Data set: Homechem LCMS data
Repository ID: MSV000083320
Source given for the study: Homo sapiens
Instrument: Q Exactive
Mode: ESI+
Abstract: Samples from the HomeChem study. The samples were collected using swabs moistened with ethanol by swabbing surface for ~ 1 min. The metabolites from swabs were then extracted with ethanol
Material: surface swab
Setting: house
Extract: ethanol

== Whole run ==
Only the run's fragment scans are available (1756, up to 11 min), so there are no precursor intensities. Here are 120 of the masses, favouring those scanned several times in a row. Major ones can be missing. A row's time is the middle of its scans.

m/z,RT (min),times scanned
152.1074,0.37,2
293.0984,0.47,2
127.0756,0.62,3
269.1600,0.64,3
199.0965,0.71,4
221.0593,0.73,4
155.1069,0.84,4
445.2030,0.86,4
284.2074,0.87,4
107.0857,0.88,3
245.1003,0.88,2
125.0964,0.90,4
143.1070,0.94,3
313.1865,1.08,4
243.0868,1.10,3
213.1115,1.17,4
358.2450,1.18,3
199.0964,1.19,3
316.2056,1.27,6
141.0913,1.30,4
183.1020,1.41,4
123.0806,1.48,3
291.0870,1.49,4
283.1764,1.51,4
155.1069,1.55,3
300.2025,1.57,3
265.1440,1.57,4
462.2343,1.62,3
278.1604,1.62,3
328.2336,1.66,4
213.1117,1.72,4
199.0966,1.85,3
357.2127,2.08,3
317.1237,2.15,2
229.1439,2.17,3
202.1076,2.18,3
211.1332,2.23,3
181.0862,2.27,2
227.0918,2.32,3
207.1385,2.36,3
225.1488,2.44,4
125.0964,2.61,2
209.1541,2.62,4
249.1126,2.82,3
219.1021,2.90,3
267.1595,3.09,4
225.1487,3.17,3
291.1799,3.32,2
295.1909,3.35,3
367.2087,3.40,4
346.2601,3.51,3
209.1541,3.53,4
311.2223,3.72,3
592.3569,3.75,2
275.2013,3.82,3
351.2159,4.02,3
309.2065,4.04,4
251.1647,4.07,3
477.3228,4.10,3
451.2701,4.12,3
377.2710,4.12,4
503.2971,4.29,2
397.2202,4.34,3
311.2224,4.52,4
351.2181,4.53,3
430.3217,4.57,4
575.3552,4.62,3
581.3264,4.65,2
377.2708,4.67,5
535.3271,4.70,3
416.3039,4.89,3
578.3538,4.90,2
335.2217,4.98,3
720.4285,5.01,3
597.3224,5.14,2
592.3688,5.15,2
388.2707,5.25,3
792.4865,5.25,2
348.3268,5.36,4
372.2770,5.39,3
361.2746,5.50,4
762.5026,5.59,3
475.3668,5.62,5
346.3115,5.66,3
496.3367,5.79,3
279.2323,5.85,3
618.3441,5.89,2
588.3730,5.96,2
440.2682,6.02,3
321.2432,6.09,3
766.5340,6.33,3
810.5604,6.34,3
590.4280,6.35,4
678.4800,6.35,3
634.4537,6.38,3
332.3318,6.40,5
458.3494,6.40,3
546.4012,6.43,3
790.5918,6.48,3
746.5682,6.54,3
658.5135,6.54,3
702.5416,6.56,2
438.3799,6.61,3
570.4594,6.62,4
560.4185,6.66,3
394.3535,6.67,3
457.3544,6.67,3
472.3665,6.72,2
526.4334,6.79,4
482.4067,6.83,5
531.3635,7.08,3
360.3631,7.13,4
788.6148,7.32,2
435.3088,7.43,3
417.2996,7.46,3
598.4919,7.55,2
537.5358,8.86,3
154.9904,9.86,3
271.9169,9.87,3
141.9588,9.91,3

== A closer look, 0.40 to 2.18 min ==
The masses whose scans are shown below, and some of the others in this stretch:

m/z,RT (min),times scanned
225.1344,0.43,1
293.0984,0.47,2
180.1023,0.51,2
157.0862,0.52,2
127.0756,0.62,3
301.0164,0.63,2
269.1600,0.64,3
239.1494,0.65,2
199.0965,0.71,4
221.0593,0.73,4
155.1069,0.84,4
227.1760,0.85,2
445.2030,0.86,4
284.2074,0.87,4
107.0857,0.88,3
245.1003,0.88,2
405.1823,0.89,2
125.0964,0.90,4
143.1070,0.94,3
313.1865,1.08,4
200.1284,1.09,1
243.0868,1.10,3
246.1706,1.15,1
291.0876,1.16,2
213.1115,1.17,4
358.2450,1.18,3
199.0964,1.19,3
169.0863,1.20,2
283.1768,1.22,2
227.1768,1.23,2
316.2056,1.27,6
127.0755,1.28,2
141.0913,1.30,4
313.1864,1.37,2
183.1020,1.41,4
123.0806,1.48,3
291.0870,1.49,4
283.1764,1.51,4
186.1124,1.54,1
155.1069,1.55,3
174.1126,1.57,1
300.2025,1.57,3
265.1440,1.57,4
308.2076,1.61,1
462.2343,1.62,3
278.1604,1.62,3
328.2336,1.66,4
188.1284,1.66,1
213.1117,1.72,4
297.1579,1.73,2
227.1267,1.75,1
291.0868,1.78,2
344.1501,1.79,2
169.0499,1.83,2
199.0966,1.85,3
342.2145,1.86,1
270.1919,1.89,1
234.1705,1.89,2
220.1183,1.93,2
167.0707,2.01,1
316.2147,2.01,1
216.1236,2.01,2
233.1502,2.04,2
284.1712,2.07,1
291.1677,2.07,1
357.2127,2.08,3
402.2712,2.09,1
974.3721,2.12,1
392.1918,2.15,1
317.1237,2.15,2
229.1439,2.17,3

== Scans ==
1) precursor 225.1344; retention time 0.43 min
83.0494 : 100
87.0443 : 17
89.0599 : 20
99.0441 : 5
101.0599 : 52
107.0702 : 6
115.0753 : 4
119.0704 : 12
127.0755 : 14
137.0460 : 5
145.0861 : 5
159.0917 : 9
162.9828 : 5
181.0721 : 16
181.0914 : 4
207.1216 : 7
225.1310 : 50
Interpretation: C9H21O6+; most likely C9H20O6 as [M+H]+. No structure assigned. Estimated probability 0.95. Class: Organooxygen compounds.
Fragment ions:
83.0494: C5H7O+
87.0443: C4H7O2+
89.0599: C4H9O2+ loss of C5H12O4
99.0441: C5H7O2+
101.0599: C5H9O2+
107.0702: C4H11O3+ loss of C5H10O3
115.0753: C6H11O2+
119.0704: C5H11O3+ loss of C4H10O3
127.0755: C7H11O2+
145.0861: C7H13O3+
225.1310: C9H21O6+ (precursor)

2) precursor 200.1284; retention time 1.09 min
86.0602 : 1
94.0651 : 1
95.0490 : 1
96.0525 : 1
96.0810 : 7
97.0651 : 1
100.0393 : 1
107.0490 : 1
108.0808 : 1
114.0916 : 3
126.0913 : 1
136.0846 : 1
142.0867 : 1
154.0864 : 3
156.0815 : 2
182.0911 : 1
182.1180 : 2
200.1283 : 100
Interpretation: Composition C10H18NO3+; not identified further. Estimated probability 0.97.
Fragment ions:
86.0602: C4H8NO+ loss of C6H10O2
94.0651: C6H8N+ loss of C4H10O3
95.0490: C6H7O+ loss of C4H11NO2
96.0810: C6H10N+ loss of C4H8O3
97.0651: C6H9O+ loss of C4H9NO2
100.0393: C4H6NO2+ loss of C6H12O
107.0490: C7H7O+
108.0808: C7H10N+ loss of C3H8O3
114.0916: C6H12NO+ loss of C4H6O2
126.0913: C7H12NO+ loss of C3H6O2
142.0867: C7H12NO2+ loss of C3H6O
154.0864: C8H12NO2+ loss of C2H6O
182.1180: C10H16NO2+ loss of H2O
200.1283: C10H18NO3+ (precursor)

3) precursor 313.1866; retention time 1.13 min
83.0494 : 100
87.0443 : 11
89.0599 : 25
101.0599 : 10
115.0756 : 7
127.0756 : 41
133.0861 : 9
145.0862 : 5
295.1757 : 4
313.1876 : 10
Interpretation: C13H29O8+; most likely C13H28O8 as [M+H]+. No structure assigned. Estimated probability 0.99.
Candidates for C13H28O8 [M+H]+, with the chance of each:
pentaerythritol ethoxylate (3/4 EO/OH), OCCOCC(COCCO)(COCCO)COCCO, p=0.17
OCCOCCOCC(CO)(COCCO)COCCO, p=0.05
other, p=0.78
Fragment ions:
83.0494: C5H7O+
87.0443: C4H7O2+
89.0599: C4H9O2+
101.0599: C5H9O2+
115.0756: C6H11O2+
127.0756: C7H11O2+
133.0861: C6H13O3+ loss of C7H16O5
145.0862: C7H13O3+
295.1757: C13H27O7+ loss of H2O
313.1876: C13H29O8+ (precursor)

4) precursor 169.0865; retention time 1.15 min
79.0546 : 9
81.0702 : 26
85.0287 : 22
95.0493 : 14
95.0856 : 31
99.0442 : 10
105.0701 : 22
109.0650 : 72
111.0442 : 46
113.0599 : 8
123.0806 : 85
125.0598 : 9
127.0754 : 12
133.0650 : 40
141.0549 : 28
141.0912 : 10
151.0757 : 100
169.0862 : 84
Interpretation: Composition C9H13O3+; not identified further. Estimated probability 1.00.
Fragment ions:
79.0546: C6H7+ loss of C3H6O3
81.0702: C6H9+ loss of C3H4O3
85.0287: C4H5O2+ loss of C5H8O
95.0493: C6H7O+ loss of C3H6O2
95.0856: C7H11+ loss of C2H2O3
99.0442: C5H7O2+ loss of C4H6O
105.0701: C8H9+ loss of CH2O2 + H2O
109.0650: C7H9O+ loss of C2H4O2
111.0442: C6H7O2+ loss of C3H6O
113.0599: C6H9O2+ loss of C3H4O
123.0806: C8H11O+ loss of CH2O2
125.0598: C7H9O2+ loss of C2H4O
127.0754: C7H11O2+ loss of C2H2O
133.0650: C9H9O+ loss of 2 H2O
141.0549: C7H9O3+ loss of C2H4
141.0912: C8H13O2+ loss of CO
151.0757: C9H11O2+ loss of H2O
169.0862: C9H13O3+ (precursor)

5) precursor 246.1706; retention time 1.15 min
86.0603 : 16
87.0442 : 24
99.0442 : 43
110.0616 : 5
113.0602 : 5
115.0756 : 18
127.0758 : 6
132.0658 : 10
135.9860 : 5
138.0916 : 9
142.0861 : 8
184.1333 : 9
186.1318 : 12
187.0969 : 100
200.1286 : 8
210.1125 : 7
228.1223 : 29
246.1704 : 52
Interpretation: Composition C12H24NO4+; not identified further. Estimated probability 1.00.
Fragment ions:
86.0603: C4H8NO+ loss of C8H16O3
87.0442: C4H7O2+ loss of C8H17NO2
99.0442: C5H7O2+ loss of C7H17NO2
113.0602: C6H9O2+ loss of C6H15NO2
115.0756: C6H11O2+ loss of C6H13NO2
127.0758: C7H11O2+ loss of C5H13NO2
132.0658: C5H10NO3+ loss of C7H14O
142.0861: C7H12NO2+ loss of C5H12O2
184.1333: C10H18NO2+ loss of C2H6O2
187.0969: C9H15O4+ loss of C3H9N
200.1286: C10H18NO3+ loss of C2H6O
246.1704: C12H24NO4+ (precursor)

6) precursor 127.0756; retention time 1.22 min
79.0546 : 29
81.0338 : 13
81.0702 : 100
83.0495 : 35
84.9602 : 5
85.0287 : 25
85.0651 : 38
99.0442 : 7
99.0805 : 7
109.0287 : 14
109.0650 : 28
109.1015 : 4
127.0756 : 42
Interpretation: Composition C7H11O2+; not identified further. Estimated probability 1.00.
Fragment ions:
79.0546: C6H7+ loss of CH4O2
81.0338: C5H5O+ loss of C2H6O
81.0702: C6H9+ loss of CH2O2
83.0495: C5H7O+ loss of C2H4O
85.0287: C4H5O2+ loss of C3H6
85.0651: C5H9O+ loss of C2H2O
99.0442: C5H7O2+ loss of C2H4
99.0805: C6H11O+ loss of CO
109.0650: C7H9O+ loss of H2O
127.0756: C7H11O2+ (precursor)

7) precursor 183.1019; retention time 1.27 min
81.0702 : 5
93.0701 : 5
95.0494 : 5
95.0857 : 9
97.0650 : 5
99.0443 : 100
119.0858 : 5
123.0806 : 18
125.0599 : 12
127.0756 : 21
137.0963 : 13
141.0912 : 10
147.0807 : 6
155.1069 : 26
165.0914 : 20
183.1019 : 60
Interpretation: Composition C10H15O3+; not identified further. Estimated probability 1.00.
Fragment ions:
81.0702: C6H9+ loss of C4H6O3
93.0701: C7H9+ loss of C3H6O3
95.0494: C6H7O+ loss of C4H8O2
95.0857: C7H11+ loss of C3H4O3
97.0650: C6H9O+ loss of C4H6O2
99.0443: C5H7O2+ loss of C5H8O
119.0858: C9H11+ loss of CH2O2 + H2O
123.0806: C8H11O+ loss of C2H4O2
125.0599: C7H9O2+ loss of C3H6O
127.0756: C7H11O2+ loss of C3H4O
137.0963: C9H13O+ loss of CH2O2
141.0912: C8H13O2+ loss of C2H2O
147.0807: C10H11O+ loss of 2 H2O
155.1069: C9H15O2+ loss of CO
165.0914: C10H13O2+ loss of H2O
183.1019: C10H15O3+ (precursor)

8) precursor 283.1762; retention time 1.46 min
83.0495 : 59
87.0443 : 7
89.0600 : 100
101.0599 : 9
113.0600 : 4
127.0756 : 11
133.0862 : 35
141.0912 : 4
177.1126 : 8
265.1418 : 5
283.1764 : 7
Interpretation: [M+H]+ of C12H26O7. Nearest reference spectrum Hexaethylene glycol, OCCOCCOCCOCCOCCOCCO; the fit is partial, so an isomer is as likely. Belongs to Organooxygen compounds.
Fragment ions:
87.0443: C4H7O2+
89.0600: C4H9O2+ loss of C8H18O5
133.0862: C6H13O3+ loss of C6H14O4
177.1126: C8H17O4+ loss of C4H10O3
283.1764: C12H27O7+ (precursor)

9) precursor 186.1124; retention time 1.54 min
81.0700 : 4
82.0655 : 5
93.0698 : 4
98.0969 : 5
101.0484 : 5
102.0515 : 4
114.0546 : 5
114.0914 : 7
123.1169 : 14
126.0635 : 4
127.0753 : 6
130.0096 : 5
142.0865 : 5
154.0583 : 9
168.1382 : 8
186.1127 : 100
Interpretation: Best ion formula, uncertain: C9H16NO3+. This scan alone may not settle the call.

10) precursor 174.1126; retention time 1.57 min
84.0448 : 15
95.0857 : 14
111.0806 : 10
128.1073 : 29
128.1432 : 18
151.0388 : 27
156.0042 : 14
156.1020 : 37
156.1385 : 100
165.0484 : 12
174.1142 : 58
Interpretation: Composition C8H16NO3+; not identified further.

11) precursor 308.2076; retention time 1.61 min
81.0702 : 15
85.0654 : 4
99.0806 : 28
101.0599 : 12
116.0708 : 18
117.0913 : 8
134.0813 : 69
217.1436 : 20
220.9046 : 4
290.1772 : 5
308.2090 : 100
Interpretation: Best ion formula, uncertain: C14H30NO6+. Estimated probability 0.64.
Fragment ions:
81.0702: C6H9+
85.0654: C5H9O+
99.0806: C6H11O+
101.0599: C5H9O2+
116.0708: C5H10NO2+ loss of C9H20O4
117.0913: C6H13O2+ loss of C8H17NO4
134.0813: C5H12NO3+ loss of C9H18O3
217.1436: C11H21O4+ loss of C3H9NO2
308.2090: C14H30NO6+ (precursor)

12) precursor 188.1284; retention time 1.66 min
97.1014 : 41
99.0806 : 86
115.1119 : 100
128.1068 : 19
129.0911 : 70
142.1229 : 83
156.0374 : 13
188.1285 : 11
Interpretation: Tentatively 2-amino-4-oxononanoic acid, CCCCCC(=O)CC(N)C(=O)O (C9H17NO3, [M+H]+). Estimated probability 0.52. Class: Carboxylic acids and derivatives.
Candidates for C9H17NO3 [M+H]+, with the chance of each:
2-amino-4-oxononanoic acid, CCCCCC(=O)CC(N)C(=O)O, p=0.52
other, p=0.48
Fragment ions:
97.1014: C7H13+ loss of C2H5NO3
99.0806: C6H11O+ loss of C3H7NO2
115.1119: C7H15O+ loss of C2H3NO2
128.1068: C7H14NO+ loss of C2H4O2
129.0911: C7H13O2+ loss of C2H5NO
142.1229: C8H16NO+ loss of CH2O2
188.1285: C9H18NO3+ (precursor)

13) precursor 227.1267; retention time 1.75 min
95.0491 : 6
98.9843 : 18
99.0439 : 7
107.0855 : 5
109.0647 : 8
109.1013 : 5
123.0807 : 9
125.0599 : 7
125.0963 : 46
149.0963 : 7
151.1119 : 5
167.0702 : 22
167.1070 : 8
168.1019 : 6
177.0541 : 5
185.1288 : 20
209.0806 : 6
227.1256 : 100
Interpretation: Best ion formula, uncertain: C10H20NaO4+. This spectrum alone may not be enough to confirm it. Estimated probability 0.70.
Fragment ions:
95.0491: C6H7O+
99.0439: C5H7O2+
107.0855: C8H11+
109.0647: C7H9O+
109.1013: C8H13+
123.0807: C8H11O+
125.0599: C7H9O2+
125.0963: C8H13O+
149.0963: C10H13O+
151.1119: C10H15O+
167.1070: C10H15O2+
227.1256: C10H20NaO4+ (precursor)

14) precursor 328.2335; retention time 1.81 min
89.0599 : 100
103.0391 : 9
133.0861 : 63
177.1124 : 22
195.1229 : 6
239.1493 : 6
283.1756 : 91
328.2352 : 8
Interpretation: Tentatively CCOCCOCCOCCOCCOCCOCCO (C14H30O7, [M+NH4]+). Estimated probability 0.63. Class: Organooxygen compounds.
Candidates for C14H30O7 [M+NH4]+, with the chance of each:
CCOCCOCCOCCOCCOCCOCCO, p=0.63
other, p=0.37
Fragment ions:
89.0599: C4H9O2+
103.0391: C4H7O3+
133.0861: C6H13O3+
177.1124: C8H17O4+
195.1229: C8H19O5+ loss of C6H15NO2
239.1493: C10H23O6+ loss of C4H11NO
283.1756: C12H27O7+ loss of C2H7N
328.2352: C14H34NO7+ (precursor)

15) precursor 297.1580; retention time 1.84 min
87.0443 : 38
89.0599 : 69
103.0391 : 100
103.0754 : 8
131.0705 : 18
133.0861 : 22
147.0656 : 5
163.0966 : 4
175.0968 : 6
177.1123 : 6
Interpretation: Probably not a sample metabolite as such: magnesium adduct ion, MgC17H23NO2+. Estimated probability 0.78.

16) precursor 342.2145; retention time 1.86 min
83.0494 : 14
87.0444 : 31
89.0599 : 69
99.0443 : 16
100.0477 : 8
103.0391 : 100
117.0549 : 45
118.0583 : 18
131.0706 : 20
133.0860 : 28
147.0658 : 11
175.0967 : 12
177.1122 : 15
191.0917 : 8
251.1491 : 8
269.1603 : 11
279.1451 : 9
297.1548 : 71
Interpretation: Tentatively CCOC(=O)COCCOCCOCCOCCOCCO or a related isomer (C14H28O8, [M+NH4]+). Estimated probability 0.51.
Candidates for C14H28O8 [M+NH4]+, with the chance of each:
CCOC(=O)COCCOCCOCCOCCOCCO, p=0.42
other, p=0.58
Fragment ions:
83.0494: C5H7O+
87.0444: C4H7O2+
89.0599: C4H9O2+
99.0443: C5H7O2+
103.0391: C4H7O3+
117.0549: C5H9O3+
131.0706: C6H11O3+
133.0860: C6H13O3+
147.0658: C6H11O4+
175.0967: C8H15O4+
177.1122: C8H17O4+ loss of C6H15NO4
251.1491: C11H23O6+ loss of C3H9NO2
269.1603: C11H25O7+ loss of C3H7NO
279.1451: C12H23O7+
297.1548: C12H25O8+ loss of C2H7N

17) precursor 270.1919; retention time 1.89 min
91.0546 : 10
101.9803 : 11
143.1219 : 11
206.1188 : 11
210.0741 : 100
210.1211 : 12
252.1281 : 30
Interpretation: Best ion formula, uncertain: C11H28NO6+. This ion alone may not settle the call.

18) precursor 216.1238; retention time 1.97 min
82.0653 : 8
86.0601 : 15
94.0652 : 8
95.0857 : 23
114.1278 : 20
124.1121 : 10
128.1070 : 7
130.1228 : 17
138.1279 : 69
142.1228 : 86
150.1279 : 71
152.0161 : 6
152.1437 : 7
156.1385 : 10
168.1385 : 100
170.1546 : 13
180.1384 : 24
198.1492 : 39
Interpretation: Composition C10H18NO4+; not identified further.

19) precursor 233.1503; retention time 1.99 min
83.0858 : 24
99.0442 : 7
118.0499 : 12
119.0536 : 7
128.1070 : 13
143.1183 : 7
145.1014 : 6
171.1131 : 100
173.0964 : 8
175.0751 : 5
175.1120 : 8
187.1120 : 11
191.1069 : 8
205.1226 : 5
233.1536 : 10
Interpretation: Tentatively 2-hydroxyethyl N-(6-formamidohexyl)carbamate, O=CNCCCCCCNC(=O)OCCO (C10H20N2O4, [M+H]+). Estimated probability 0.52. Class: Carboxylic acids and derivatives.
Candidates for C10H20N2O4 [M+H]+, with the chance of each:
2-hydroxyethyl N-(6-formamidohexyl)carbamate, O=CNCCCCCCNC(=O)OCCO, p=0.52
other, p=0.48
Fragment ions:
83.0858: C6H11+ loss of C4H10N2O4
99.0442: C5H7O2+ loss of C5H14N2O2
118.0499: C4H8NO3+ loss of C6H13NO
128.1070: C7H14NO+ loss of C3H7NO3
143.1183: C7H15N2O+ loss of C3H6O3
171.1131: C8H15N2O2+ loss of C2H6O2

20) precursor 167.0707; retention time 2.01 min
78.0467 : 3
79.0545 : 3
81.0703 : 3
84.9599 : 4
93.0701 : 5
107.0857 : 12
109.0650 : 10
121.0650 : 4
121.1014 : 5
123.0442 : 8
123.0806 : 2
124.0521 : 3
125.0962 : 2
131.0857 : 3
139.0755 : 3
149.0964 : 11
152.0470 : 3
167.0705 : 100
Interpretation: C9H11O3+; most likely C9H10O3 as [M+H]+. No structure assigned. Estimated probability 0.85.
Fragment ions:
78.0467: C6H6+•
79.0545: C6H7+ loss of C3H4O3
81.0703: C6H9+ loss of C3H2O3
93.0701: C7H9+ loss of C2H2O3
109.0650: C7H9O+ loss of C2H2O2
121.0650: C8H9O+ loss of CH2O2
123.0442: C7H7O2+ loss of C2H4O
123.0806: C8H11O+ loss of CO2
124.0521: C7H8O2+•
139.0755: C8H11O2+ loss of CO
152.0470: C8H8O3+•
167.0705: C9H11O3+ (precursor)

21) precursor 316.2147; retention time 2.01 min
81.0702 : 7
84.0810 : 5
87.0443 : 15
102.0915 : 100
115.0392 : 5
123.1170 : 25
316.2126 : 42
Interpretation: Fragments with one fitting formula: 123.1170 C9H15+, 102.0915 C5H12NO+, 87.0443 C4H7O2+, 84.0810 C5H10N+, 81.0702 C6H9+. Formula: undetermined. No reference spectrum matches.

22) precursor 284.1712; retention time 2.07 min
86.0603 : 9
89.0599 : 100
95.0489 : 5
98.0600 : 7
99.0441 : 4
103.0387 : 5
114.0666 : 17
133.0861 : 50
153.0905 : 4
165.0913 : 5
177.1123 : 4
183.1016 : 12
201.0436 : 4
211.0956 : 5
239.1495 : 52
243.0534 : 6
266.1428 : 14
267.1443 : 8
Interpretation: C11H26NO7+; most likely C11H22O7 as [M+NH4]+. No structure assigned. Estimated probability 0.94.
Candidates for C11H22O7 [M+NH4]+, with the chance of each:
O=COCCOCCOCCOCCOCCO (in silico), p=0.21
other, p=0.79
Fragment ions:
89.0599: C4H9O2+ loss of C7H17NO5
95.0489: C6H7O+
99.0441: C5H7O2+
103.0387: C4H7O3+
133.0861: C6H13O3+ loss of C5H13NO4
153.0905: C9H13O2+
165.0913: C10H13O2+
177.1123: C8H17O4+ loss of C3H9NO3
183.1016: C10H15O3+
239.1495: C10H23O6+ loss of CH3NO
267.1443: C11H23O7+ loss of NH3

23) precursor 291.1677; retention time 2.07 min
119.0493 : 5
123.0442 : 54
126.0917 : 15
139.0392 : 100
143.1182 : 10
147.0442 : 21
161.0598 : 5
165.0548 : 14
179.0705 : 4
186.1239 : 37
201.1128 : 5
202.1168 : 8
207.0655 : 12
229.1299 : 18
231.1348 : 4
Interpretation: Fragments with one fitting formula: 143.1182 C7H15N2O+, 139.0392 C7H7O3+, 126.0917 C7H12NO+, 123.0442 C7H7O2+. Formula: undetermined. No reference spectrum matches.

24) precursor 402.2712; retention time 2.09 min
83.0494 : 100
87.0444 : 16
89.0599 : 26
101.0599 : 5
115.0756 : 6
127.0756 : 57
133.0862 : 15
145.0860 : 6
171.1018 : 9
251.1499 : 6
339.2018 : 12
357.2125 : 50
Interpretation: Neutral losses: C2H7N to 357.2125. Fragments with one fitting formula: 171.1018 C9H15O3+, 145.0860 C7H13O3+, 133.0862 C6H13O3+, 127.0756 C7H11O2+, 115.0756 C6H11O2+, 101.0599 C5H9O2+, 89.0599 C4H9O2+, 87.0444 C4H7O2+, 83.0494 C5H7O+. Formula: undetermined. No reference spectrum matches.

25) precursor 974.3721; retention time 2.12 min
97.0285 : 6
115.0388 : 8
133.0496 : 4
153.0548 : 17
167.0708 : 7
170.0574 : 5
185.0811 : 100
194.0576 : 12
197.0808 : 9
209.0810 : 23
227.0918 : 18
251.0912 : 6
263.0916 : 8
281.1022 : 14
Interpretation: Best ion formula, uncertain: C40H64NO26+. Estimated probability 0.67.
Fragment ions:
97.0285: C5H5O2+
115.0388: C5H7O3+
133.0496: C5H9O4+
153.0548: C8H9O3+
167.0708: C9H11O3+
185.0811: C9H13O4+
194.0576: C10H10O4+•
197.0808: C10H13O4+
209.0810: C11H13O4+
227.0918: C11H15O5+
251.0912: C13H15O5+
263.0916: C14H15O5+
281.1022: C14H17O6+

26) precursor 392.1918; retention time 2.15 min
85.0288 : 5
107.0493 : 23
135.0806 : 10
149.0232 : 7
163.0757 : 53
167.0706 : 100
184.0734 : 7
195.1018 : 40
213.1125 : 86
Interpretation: Tentatively Dihydrosyringin, COc1cc(CCCO)cc(OC)c1OC1OC(CO)C(O)C(O)C1O or a related isomer (C17H26O9, [M+NH4]+). Estimated probability 0.61. Class: Organooxygen compounds.
Fragment ions:
85.0288: C4H5O2+
107.0493: C7H7O+
135.0806: C9H11O+
149.0232: C8H5O3+
163.0757: C10H11O2+
167.0706: C9H11O3+
195.1018: C11H15O3+ loss of C6H15NO6
213.1125: C11H17O4+ loss of C6H13NO5

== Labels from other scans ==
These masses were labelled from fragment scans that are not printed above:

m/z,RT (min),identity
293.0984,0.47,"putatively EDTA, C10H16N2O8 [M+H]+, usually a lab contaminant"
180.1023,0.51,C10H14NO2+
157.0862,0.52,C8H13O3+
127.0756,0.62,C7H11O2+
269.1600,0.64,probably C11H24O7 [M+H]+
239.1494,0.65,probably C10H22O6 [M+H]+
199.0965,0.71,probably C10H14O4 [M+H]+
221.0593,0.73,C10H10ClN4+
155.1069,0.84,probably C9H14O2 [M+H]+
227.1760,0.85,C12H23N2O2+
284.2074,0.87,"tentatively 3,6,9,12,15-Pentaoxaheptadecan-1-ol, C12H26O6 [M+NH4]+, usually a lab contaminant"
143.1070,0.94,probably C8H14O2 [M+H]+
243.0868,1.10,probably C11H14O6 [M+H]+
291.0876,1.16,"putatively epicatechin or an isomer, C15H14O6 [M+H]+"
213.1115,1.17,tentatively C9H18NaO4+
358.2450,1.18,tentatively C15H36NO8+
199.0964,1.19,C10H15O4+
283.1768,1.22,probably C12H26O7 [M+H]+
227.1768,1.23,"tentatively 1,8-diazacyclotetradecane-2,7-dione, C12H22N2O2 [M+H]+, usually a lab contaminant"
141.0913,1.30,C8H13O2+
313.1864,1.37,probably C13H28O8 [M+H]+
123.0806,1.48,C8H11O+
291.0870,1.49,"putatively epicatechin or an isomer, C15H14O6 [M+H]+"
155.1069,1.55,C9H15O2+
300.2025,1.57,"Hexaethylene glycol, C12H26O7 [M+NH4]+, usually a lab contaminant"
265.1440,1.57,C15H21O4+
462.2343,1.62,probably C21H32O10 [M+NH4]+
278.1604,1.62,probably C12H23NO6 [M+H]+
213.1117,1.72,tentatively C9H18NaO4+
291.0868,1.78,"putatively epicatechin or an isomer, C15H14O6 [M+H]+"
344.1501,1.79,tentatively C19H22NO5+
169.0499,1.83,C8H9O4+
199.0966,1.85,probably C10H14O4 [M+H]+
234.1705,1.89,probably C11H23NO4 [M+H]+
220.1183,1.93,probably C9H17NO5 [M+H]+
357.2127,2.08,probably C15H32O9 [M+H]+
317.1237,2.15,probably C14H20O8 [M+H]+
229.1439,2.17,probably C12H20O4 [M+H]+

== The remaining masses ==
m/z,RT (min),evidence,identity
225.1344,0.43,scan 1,probably C9H20O6 [M+H]+
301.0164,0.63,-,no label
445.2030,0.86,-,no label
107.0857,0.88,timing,probably [M+H-2H2O]+ of the molecule that gives 143.1070 (C8H14O2)
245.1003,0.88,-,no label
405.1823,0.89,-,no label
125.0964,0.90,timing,probably [M+H-H2O]+ of the molecule that gives 143.1070 (C8H14O2)
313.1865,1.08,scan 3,probably C13H28O8 [M+H]+
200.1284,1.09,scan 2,C10H18NO3+
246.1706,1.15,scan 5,C12H24NO4+
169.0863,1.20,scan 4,C9H13O3+
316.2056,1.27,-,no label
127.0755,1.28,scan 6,C7H11O2+
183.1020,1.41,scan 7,C10H15O3+
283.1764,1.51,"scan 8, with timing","probably [M+H]+ of the molecule that gives 300.2025 (Hexaethylene glycol), usually a lab contaminant"
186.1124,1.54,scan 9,tentatively C9H16NO3+
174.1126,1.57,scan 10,probably C8H16NO3+
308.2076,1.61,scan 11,tentatively C14H30NO6+
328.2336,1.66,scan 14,"tentatively CCOCCOCCOCCOCCOCCOCCO, C14H30O7 [M+NH4]+, usually a lab contaminant"
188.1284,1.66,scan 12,"tentatively 2-amino-4-oxononanoic acid, C9H17NO3 [M+H]+"
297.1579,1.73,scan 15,probably a magnesium adduct ion
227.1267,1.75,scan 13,tentatively C10H20NaO4+
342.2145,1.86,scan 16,"tentatively CCOC(=O)COCCOCCOCCOCCOCCO or an isomer, C14H28O8 [M+NH4]+, usually a lab contaminant"
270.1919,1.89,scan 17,tentatively C11H28NO6+
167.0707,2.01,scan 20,probably C9H10O3 [M+H]+
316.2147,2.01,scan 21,no label
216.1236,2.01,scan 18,probably C10H18NO4+
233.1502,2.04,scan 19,"tentatively 2-hydroxyethyl N-(6-formamidohexyl)carbamate, C10H20N2O4 [M+H]+"
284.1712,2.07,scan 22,probably C11H22O7 [M+NH4]+
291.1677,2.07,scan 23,no label
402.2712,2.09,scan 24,no label
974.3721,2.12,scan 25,tentatively C40H64NO26+
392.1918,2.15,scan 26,"tentatively Dihydrosyringin or an isomer, C17H26O9 [M+NH4]+"

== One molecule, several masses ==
- At 0.94 min, 3 masses probably come from one molecule, C8H14O2: 143.1070 [M+H]+, 125.0964 [M+H-H2O]+ and 107.0857 [M+H-2H2O]+.
- At 1.57 min, 2 masses probably come from one molecule, Hexaethylene glycol (C12H26O7), usually a lab contaminant: 300.2025 [M+NH4]+ and 283.1764 [M+H]+.